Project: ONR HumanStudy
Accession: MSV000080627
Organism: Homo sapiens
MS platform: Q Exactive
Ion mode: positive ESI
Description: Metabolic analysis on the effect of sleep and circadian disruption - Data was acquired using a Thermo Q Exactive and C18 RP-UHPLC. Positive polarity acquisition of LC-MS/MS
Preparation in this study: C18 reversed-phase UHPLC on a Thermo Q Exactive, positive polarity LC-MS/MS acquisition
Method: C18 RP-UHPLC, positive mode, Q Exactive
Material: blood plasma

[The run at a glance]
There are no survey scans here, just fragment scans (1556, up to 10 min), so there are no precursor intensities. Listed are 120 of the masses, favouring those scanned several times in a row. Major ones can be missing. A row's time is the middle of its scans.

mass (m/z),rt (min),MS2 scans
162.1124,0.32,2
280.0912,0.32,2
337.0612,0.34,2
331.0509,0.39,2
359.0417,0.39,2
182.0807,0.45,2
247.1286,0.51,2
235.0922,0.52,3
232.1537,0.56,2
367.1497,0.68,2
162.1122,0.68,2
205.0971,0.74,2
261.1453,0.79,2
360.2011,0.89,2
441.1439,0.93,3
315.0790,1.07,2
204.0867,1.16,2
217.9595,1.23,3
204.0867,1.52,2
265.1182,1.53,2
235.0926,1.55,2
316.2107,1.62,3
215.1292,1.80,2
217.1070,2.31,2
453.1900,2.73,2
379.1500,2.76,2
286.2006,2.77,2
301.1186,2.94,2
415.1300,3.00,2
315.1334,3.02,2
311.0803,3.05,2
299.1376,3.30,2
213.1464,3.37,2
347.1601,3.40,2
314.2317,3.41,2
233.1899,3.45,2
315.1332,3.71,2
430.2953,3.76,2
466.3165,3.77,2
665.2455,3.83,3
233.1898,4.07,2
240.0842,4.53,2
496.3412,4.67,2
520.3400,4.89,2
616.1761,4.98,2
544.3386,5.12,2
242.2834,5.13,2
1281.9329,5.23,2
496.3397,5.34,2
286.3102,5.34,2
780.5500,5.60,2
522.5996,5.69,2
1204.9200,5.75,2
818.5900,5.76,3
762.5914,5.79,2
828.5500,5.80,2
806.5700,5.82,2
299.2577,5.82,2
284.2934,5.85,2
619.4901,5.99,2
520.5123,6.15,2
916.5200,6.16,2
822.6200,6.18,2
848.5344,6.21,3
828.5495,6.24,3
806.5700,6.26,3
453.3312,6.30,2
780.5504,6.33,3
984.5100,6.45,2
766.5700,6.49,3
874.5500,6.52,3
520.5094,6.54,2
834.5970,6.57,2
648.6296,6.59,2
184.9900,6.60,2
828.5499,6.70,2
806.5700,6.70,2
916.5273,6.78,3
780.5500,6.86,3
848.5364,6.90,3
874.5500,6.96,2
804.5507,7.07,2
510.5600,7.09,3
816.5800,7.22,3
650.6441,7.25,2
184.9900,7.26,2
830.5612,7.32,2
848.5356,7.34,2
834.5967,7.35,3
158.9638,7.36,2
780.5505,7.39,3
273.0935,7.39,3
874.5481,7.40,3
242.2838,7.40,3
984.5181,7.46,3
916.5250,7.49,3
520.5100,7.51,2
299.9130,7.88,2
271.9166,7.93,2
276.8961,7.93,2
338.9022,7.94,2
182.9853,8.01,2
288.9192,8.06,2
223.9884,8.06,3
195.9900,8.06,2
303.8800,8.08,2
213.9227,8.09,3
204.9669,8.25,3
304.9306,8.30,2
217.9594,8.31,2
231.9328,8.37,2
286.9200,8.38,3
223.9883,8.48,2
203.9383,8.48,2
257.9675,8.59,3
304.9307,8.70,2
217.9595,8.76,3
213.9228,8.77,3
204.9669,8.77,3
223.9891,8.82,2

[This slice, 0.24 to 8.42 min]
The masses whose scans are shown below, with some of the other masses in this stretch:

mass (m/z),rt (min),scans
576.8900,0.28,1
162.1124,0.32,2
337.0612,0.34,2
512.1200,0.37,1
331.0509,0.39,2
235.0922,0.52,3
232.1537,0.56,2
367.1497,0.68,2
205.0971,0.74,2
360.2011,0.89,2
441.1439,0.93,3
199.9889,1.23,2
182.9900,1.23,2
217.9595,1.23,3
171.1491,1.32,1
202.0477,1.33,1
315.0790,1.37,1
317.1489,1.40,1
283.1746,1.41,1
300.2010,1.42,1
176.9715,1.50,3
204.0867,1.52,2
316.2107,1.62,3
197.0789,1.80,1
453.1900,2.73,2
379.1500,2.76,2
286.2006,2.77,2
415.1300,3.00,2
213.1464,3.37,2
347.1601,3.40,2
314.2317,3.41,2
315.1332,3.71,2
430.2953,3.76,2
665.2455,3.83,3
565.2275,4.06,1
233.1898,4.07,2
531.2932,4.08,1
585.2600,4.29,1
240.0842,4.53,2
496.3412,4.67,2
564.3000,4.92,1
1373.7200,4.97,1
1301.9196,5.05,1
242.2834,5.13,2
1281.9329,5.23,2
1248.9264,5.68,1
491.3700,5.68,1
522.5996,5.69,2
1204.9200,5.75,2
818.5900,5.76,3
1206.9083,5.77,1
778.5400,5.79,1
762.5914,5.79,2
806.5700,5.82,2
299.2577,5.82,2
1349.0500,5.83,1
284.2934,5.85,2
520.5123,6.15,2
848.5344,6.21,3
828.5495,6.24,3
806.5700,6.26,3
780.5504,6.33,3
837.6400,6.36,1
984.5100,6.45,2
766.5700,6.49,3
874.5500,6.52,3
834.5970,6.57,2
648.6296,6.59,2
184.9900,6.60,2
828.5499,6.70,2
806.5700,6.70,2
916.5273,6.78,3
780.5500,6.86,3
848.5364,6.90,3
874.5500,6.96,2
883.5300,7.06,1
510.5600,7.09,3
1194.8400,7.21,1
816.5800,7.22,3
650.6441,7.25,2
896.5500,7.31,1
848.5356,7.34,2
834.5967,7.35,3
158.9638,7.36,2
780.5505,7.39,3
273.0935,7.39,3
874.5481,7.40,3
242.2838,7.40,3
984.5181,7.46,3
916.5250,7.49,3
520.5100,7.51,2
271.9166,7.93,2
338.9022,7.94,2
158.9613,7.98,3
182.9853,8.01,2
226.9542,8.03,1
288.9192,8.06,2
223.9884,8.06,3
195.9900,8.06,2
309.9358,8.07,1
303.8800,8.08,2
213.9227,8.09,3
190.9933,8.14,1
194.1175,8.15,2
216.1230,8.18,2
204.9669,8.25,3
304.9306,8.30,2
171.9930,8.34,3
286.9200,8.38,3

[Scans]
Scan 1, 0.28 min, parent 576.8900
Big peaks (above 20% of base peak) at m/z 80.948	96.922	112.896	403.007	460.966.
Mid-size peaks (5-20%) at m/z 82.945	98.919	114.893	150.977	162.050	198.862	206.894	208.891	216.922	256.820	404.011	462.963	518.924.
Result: Reads as inorganic or metal-containing ion.

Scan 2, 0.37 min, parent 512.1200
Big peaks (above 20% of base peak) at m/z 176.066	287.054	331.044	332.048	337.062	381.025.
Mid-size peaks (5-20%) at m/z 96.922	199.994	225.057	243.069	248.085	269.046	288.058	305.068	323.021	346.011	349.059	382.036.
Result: Formula candidates: C20H27NNaO11S+, score 0.25.

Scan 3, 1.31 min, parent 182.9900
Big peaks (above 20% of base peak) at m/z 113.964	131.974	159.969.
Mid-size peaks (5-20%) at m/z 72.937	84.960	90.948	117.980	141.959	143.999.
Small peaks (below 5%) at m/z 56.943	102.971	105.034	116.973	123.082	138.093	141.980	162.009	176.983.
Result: Reads as inorganic or metal-containing ion.

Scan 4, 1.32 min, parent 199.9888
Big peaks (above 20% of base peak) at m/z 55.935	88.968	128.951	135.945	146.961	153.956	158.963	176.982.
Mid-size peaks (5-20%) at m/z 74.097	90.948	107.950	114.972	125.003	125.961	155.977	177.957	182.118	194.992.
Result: Reads as inorganic or metal-containing ion.

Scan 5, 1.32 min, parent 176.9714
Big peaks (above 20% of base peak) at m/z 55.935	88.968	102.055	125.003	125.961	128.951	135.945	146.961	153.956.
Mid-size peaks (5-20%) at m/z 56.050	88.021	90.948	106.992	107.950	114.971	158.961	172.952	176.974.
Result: Reads as inorganic or metal-containing ion.

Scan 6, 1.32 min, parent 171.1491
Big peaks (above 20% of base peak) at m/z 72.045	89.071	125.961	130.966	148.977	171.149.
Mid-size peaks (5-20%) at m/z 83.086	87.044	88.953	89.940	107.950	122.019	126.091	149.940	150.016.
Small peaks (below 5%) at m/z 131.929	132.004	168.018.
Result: Best ion formula, uncertain: C9H19N2O+. Much of the strong signal is not assigned to this ion.

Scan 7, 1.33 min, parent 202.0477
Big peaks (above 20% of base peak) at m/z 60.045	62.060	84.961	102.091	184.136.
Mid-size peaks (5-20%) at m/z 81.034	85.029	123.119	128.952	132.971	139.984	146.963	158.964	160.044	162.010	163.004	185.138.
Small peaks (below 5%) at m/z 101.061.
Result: Ion formula C9H9NNaO3+; adduct and structure open. Another ion of the same compound would help confirm this.

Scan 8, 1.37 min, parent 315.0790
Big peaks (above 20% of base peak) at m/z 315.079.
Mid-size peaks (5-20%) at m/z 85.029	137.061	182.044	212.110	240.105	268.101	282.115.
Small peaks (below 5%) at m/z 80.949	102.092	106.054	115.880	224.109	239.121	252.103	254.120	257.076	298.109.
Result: Best ion formula, uncertain: C10H16N2NaO8+. This scan alone may not settle the call.

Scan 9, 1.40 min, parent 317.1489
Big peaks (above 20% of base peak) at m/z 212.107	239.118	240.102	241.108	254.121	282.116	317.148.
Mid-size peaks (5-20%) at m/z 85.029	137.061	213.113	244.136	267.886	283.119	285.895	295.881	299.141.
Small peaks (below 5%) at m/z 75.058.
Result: Best ion formula, uncertain: C17H21N2O4+.
Fragment ions:
  m/z 85.029 C4H5O2+
  m/z 212.107 C14H14NO+ (loss of C3H7NO3)
  m/z 239.118 C15H15N2O+ (loss of C2H6O3)
  m/z 240.102 C15H14NO2+ (loss of C2H7NO2)
  m/z 241.108 C15H15NO2+•
  m/z 317.148 precursor

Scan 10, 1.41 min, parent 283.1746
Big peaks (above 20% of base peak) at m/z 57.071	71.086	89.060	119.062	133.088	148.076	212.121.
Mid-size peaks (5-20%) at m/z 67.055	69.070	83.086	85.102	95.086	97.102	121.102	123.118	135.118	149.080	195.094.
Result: Ion formula C12H27O7+; adduct and structure open. This scan alone may not settle the call. Much of the strong signal is not assigned to this ion.

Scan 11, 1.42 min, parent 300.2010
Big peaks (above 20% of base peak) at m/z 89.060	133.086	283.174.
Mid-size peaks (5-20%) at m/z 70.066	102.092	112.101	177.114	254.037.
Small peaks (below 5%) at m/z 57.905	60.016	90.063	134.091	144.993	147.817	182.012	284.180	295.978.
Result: Hexaethylene glycol, OCCOCCOCCOCCOCCOCCO; C12H26O7, [M+NH4]+. No standard was run. Class: Organooxygen compounds.
Ranked candidates for C12H26O7 [M+NH4]+:
  Hexaethylene glycol, OCCOCCOCCOCCOCCOCCO 0.94
  none of these 0.06
Fragment ions:
  m/z 89.060 C4H9O2+ (*CCOCCO)
  m/z 133.086 C6H13O3+ (*CCOCCOCCO)
  m/z 283.174 C12H27O7+ (loss of NH3)

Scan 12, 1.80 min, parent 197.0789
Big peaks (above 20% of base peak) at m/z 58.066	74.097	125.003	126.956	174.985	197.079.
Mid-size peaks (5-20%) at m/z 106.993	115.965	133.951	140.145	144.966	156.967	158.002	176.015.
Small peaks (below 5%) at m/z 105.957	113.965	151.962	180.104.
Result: Small ions: 58.066 C3H8N+.

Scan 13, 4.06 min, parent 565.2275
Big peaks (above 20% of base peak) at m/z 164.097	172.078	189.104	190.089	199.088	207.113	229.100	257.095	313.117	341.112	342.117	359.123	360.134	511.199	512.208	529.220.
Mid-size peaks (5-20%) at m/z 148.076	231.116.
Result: Not annotated.

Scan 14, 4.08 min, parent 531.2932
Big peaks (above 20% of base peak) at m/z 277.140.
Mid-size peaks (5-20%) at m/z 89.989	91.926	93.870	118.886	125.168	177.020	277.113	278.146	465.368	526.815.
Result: Best ion formula, uncertain: C28H44NaO8+.
Fragment ions:
  m/z 277.140 C14H22NaO4+

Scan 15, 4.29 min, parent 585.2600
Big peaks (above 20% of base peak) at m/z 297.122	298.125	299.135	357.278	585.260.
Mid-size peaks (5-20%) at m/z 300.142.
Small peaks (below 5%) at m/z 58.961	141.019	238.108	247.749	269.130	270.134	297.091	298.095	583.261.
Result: Formula candidates: C24H46N2O10PS+, score 0.09.

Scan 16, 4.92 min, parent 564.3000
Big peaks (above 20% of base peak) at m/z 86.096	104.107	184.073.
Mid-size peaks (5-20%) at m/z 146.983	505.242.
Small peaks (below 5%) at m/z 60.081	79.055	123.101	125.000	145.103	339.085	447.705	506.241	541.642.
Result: Small ions: 104.107 C5H14NO+, 86.096 C5H12N+. Often a marker: 104.107 (choline); isomers are possible.

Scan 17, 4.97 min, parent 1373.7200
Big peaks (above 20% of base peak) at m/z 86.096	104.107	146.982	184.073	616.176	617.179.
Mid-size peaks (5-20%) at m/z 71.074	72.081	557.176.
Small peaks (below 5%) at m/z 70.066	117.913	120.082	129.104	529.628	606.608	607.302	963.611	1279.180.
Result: Small ions: 104.107 C5H14NO+, 86.096 C5H12N+, 72.081 C4H10N+. Often a marker: 104.107 (choline); isomers are possible.

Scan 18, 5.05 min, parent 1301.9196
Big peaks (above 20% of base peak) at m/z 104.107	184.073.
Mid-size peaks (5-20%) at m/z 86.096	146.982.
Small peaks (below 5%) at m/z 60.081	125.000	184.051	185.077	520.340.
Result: Small ions: 104.107 C5H14NO+, 86.096 C5H12N+. Often a marker: 104.107 (choline); isomers are possible.

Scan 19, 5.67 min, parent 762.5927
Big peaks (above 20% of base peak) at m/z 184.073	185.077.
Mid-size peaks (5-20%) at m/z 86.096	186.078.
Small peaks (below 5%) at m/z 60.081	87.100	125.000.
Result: Probably PC 34:1, C42H82NO8P, as [M+H]+. What was isolated is the M+2 isotope of that ion.

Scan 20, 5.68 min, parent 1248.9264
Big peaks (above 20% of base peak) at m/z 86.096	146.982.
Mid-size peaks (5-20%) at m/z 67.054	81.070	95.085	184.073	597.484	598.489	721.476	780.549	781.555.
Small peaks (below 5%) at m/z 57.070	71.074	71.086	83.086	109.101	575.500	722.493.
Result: Small ions: 95.085 C7H11+, 86.096 C5H12N+, 81.070 C6H9+, 67.054 C5H7+.

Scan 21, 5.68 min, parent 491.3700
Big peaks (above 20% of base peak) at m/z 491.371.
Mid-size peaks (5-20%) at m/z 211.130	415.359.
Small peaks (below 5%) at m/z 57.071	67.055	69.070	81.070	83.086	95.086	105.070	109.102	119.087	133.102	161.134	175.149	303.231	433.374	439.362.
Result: Best ion formula, uncertain: C30H51O5+. This scan alone may not settle the call.
Fragment ions:
  m/z 57.071 C4H9+
  m/z 67.055 C5H7+
  m/z 69.070 C5H9+
  m/z 81.070 C6H9+
  m/z 83.086 C6H11+
  m/z 95.086 C7H11+
  m/z 105.070 C8H9+
  m/z 109.102 C8H13+
  m/z 303.231 C20H31O2+ (loss of C10H20O3)
  m/z 415.359 C28H47O2+ (loss of C2H4O3)
  m/z 491.371 precursor

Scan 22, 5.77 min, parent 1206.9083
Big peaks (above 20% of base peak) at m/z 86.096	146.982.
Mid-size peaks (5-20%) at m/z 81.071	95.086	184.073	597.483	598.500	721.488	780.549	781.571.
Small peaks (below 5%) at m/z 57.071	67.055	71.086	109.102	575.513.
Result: Best ion formula, uncertain: C62H128NO20+. Another ion of the same compound would help confirm this. Much of the strong signal is not assigned to this ion.

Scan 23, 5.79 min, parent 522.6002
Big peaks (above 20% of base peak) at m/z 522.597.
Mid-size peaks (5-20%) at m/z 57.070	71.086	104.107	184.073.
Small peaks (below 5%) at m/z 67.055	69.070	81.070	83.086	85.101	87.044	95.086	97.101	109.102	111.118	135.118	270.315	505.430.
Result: Small ions: 104.107 C5H14NO+, 97.101 C7H13+, 95.086 C7H11+, 87.044 C4H7O2+, 85.101 C6H13+, 83.086 C6H11+, 81.070 C6H9+, 71.086 C5H11+, 69.070 C5H9+, 67.055 C5H7+, 57.070 C4H9+. Often a marker: 104.107 (choline); isomers are possible.

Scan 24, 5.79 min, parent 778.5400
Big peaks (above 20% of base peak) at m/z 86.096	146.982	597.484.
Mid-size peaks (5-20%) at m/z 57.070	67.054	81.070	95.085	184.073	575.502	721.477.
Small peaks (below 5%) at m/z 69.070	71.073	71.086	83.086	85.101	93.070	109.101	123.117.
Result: Ion C42H78NNaO8P+, likely [M+Na]+ of C42H78NO8P; structure open. Class: Glycerophospholipids. This scan alone may not settle the call.
Fragment ions:
  m/z 57.070 C4H9+
  m/z 67.054 C5H7+
  m/z 71.086 C5H11+
  m/z 81.070 C6H9+
  m/z 86.096 C5H12N+
  m/z 95.085 C7H11+
  m/z 109.101 C8H13+
  m/z 146.982 C2H5NaO4P+
  m/z 721.477 C39H71NaO8P+ (loss of C3H7N)

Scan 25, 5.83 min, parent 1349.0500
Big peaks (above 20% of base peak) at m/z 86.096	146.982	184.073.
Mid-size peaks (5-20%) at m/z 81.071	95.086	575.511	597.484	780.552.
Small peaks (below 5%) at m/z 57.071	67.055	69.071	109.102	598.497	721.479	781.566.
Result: Small ions: 95.086 C7H11+, 86.096 C5H12N+, 81.071 C6H9+.

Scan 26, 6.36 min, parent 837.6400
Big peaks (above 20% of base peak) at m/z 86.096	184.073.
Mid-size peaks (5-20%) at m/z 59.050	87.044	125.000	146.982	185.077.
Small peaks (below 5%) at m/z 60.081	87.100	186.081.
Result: Small ions: 87.044 C4H7O2+, 86.096 C5H12N+, 59.050 C3H7O+.

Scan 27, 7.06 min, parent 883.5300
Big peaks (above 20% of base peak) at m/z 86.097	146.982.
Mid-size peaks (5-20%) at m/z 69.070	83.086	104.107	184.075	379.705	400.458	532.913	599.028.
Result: Small ions: 104.107 C5H14NO+, 86.097 C5H12N+, 83.086 C6H11+, 69.070 C5H9+.

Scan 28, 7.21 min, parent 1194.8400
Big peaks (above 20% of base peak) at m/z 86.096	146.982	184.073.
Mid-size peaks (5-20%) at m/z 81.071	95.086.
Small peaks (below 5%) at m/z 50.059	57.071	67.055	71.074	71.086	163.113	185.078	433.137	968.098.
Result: Small ions: 95.086 C7H11+, 86.096 C5H12N+, 81.071 C6H9+.

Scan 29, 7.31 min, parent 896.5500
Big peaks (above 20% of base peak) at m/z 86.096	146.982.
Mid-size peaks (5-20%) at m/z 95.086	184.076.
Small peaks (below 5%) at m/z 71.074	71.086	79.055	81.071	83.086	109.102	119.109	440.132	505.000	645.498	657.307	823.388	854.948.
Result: Small ions: 95.086 C7H11+, 86.096 C5H12N+.

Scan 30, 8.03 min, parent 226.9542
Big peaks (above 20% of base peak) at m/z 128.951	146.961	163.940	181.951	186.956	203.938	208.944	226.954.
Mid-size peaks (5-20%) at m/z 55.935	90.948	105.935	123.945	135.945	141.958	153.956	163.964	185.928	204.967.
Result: Reads as salt cluster ion.

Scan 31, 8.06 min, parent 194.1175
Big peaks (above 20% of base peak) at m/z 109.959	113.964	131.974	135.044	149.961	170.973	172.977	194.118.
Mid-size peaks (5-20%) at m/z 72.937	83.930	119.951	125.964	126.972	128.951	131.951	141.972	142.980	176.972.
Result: Reads as inorganic or metal-containing ion.

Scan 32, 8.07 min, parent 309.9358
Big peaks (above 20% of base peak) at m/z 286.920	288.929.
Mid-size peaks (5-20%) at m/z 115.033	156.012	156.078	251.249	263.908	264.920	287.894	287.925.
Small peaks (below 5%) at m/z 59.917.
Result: Reads as inorganic or metal-containing ion.

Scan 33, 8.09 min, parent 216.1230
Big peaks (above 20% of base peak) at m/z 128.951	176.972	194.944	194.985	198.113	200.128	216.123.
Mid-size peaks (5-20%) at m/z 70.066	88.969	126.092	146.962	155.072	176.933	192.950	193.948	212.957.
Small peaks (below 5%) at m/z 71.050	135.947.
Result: Best ion formula, uncertain: C10H18NO4+. This spectrum alone may not be enough to confirm it.

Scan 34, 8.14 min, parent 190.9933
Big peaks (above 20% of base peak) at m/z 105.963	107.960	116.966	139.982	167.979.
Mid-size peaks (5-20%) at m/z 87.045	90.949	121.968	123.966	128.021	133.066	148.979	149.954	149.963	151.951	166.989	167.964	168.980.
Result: Reads as inorganic or metal-containing ion.

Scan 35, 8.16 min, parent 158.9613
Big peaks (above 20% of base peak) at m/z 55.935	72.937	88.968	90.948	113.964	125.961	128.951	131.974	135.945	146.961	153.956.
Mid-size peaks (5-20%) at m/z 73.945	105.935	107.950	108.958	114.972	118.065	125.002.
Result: Reads as salt cluster ion.

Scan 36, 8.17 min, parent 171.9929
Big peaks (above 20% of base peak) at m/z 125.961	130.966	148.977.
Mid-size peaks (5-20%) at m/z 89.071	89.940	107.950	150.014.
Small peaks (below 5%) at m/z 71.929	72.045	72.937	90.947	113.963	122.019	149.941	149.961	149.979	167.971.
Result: Reads as inorganic or metal-containing ion.

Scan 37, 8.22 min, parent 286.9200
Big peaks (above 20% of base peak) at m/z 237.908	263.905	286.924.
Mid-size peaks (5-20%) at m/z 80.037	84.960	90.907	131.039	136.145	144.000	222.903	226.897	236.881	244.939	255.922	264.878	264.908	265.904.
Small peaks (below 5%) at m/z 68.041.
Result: Reads as inorganic or metal-containing ion.

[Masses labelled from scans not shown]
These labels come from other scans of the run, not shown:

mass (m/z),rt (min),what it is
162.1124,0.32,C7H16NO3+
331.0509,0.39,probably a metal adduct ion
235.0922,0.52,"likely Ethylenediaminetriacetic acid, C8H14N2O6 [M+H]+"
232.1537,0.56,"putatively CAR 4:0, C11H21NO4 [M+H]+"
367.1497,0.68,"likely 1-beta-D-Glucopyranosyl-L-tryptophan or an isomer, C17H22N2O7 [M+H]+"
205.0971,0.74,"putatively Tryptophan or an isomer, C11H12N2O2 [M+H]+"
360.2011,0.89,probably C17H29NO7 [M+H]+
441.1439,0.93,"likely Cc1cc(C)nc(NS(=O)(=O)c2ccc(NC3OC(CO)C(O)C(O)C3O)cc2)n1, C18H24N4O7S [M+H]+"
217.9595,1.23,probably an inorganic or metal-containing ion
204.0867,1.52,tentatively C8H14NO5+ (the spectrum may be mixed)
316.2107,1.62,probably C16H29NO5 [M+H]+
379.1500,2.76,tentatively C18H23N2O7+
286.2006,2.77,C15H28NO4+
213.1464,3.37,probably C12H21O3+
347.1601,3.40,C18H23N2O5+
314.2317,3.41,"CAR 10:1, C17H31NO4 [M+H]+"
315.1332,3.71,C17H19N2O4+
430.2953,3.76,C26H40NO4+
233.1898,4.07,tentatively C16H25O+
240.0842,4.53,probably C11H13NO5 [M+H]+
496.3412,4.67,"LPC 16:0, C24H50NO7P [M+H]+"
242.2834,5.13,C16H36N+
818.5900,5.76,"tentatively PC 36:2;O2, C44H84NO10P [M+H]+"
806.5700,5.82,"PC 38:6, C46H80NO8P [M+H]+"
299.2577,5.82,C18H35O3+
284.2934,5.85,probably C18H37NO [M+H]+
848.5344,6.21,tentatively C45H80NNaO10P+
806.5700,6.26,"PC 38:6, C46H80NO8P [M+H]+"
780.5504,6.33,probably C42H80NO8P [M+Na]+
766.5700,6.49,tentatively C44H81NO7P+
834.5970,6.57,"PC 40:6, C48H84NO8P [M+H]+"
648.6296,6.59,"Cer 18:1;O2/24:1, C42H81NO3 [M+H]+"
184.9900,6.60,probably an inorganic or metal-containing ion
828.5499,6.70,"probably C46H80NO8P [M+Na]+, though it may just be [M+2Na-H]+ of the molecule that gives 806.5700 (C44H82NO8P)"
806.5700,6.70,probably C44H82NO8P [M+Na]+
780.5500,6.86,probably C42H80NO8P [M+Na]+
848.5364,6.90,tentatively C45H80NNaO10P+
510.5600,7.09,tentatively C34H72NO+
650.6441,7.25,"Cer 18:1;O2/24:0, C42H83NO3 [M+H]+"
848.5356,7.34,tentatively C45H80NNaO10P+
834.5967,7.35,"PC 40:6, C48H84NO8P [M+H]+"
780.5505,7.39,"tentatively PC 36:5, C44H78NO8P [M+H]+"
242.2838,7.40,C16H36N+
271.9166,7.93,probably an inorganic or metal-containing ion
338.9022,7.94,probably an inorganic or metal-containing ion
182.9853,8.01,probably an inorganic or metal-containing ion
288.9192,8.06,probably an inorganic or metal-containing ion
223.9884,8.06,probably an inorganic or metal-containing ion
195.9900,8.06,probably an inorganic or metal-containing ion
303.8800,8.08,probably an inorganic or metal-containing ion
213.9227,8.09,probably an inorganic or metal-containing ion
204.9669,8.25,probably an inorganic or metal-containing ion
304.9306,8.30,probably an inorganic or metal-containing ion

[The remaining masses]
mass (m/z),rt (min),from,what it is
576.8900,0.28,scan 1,probably an inorganic or metal-containing ion
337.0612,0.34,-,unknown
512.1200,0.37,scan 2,unknown
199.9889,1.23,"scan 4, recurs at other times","probably an inorganic or metal-containing ion (perhaps background, or a peak's tail)"
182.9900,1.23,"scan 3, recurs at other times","probably an inorganic or metal-containing ion (perhaps background, or a peak's tail)"
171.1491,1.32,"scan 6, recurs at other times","tentatively C9H19N2O+ (the spectrum may be mixed) (perhaps background, or a peak's tail)"
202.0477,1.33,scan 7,probably C9H9NNaO3+
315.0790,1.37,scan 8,tentatively C10H16N2NaO8+
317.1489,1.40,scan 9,tentatively C17H21N2O4+
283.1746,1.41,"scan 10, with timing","probably [M+H]+ of the molecule that gives 300.2010 (Hexaethylene glycol), usually a lab contaminant"
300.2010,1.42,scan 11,"Hexaethylene glycol, C12H26O7 [M+NH4]+, usually a lab contaminant"
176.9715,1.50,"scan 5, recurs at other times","probably an inorganic or metal-containing ion (perhaps background, or a peak's tail)"
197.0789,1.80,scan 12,unknown
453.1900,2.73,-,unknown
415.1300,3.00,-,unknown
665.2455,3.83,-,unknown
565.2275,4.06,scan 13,unknown
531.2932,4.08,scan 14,tentatively C28H44NaO8+
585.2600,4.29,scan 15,unknown
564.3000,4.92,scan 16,unknown
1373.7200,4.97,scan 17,unknown
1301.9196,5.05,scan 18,unknown
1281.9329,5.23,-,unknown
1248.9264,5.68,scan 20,unknown
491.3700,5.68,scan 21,tentatively C30H51O5+
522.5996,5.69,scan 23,unknown
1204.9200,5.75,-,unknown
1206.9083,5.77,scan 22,tentatively C62H128NO20+ (the spectrum may be mixed)
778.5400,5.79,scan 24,probably C42H78NO8P [M+Na]+
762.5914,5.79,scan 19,perhaps an isotope peak of C42H83NO8P+
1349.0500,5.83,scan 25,unknown
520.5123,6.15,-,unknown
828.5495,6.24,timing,probably [M+Na]+ of the molecule that gives 806.5700 (PC 38:6)
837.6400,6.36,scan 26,unknown
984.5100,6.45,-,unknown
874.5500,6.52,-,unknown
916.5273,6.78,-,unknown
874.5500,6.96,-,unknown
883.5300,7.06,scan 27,unknown
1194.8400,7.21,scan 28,unknown
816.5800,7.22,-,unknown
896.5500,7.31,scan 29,unknown
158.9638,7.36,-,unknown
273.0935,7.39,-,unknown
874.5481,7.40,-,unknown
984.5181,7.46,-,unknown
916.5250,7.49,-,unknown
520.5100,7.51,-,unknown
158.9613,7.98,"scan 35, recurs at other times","probably a salt cluster ion (perhaps background, or a peak's tail)"
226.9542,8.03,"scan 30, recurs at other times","probably a salt cluster ion (perhaps background, or a peak's tail)"
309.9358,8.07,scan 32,probably an inorganic or metal-containing ion
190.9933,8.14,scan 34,probably an inorganic or metal-containing ion
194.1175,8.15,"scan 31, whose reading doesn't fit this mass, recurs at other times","unknown (perhaps background, or a peak's tail)"
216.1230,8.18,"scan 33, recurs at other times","tentatively C10H18NO4+ (perhaps background, or a peak's tail)"
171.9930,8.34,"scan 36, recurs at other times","probably an inorganic or metal-containing ion (perhaps background, or a peak's tail)"
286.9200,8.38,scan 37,probably an inorganic or metal-containing ion

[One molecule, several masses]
- At 1.42 min, 2 masses probably come from one molecule, Hexaethylene glycol (C12H26O7), usually a lab contaminant: 300.2010 [M+NH4]+ and 283.1746 [M+H]+.
- At 6.26 min, 2 masses probably come from one molecule, PC 38:6 (C46H80NO8P): 806.5700 [M+H]+ and 828.5495 [M+Na]+.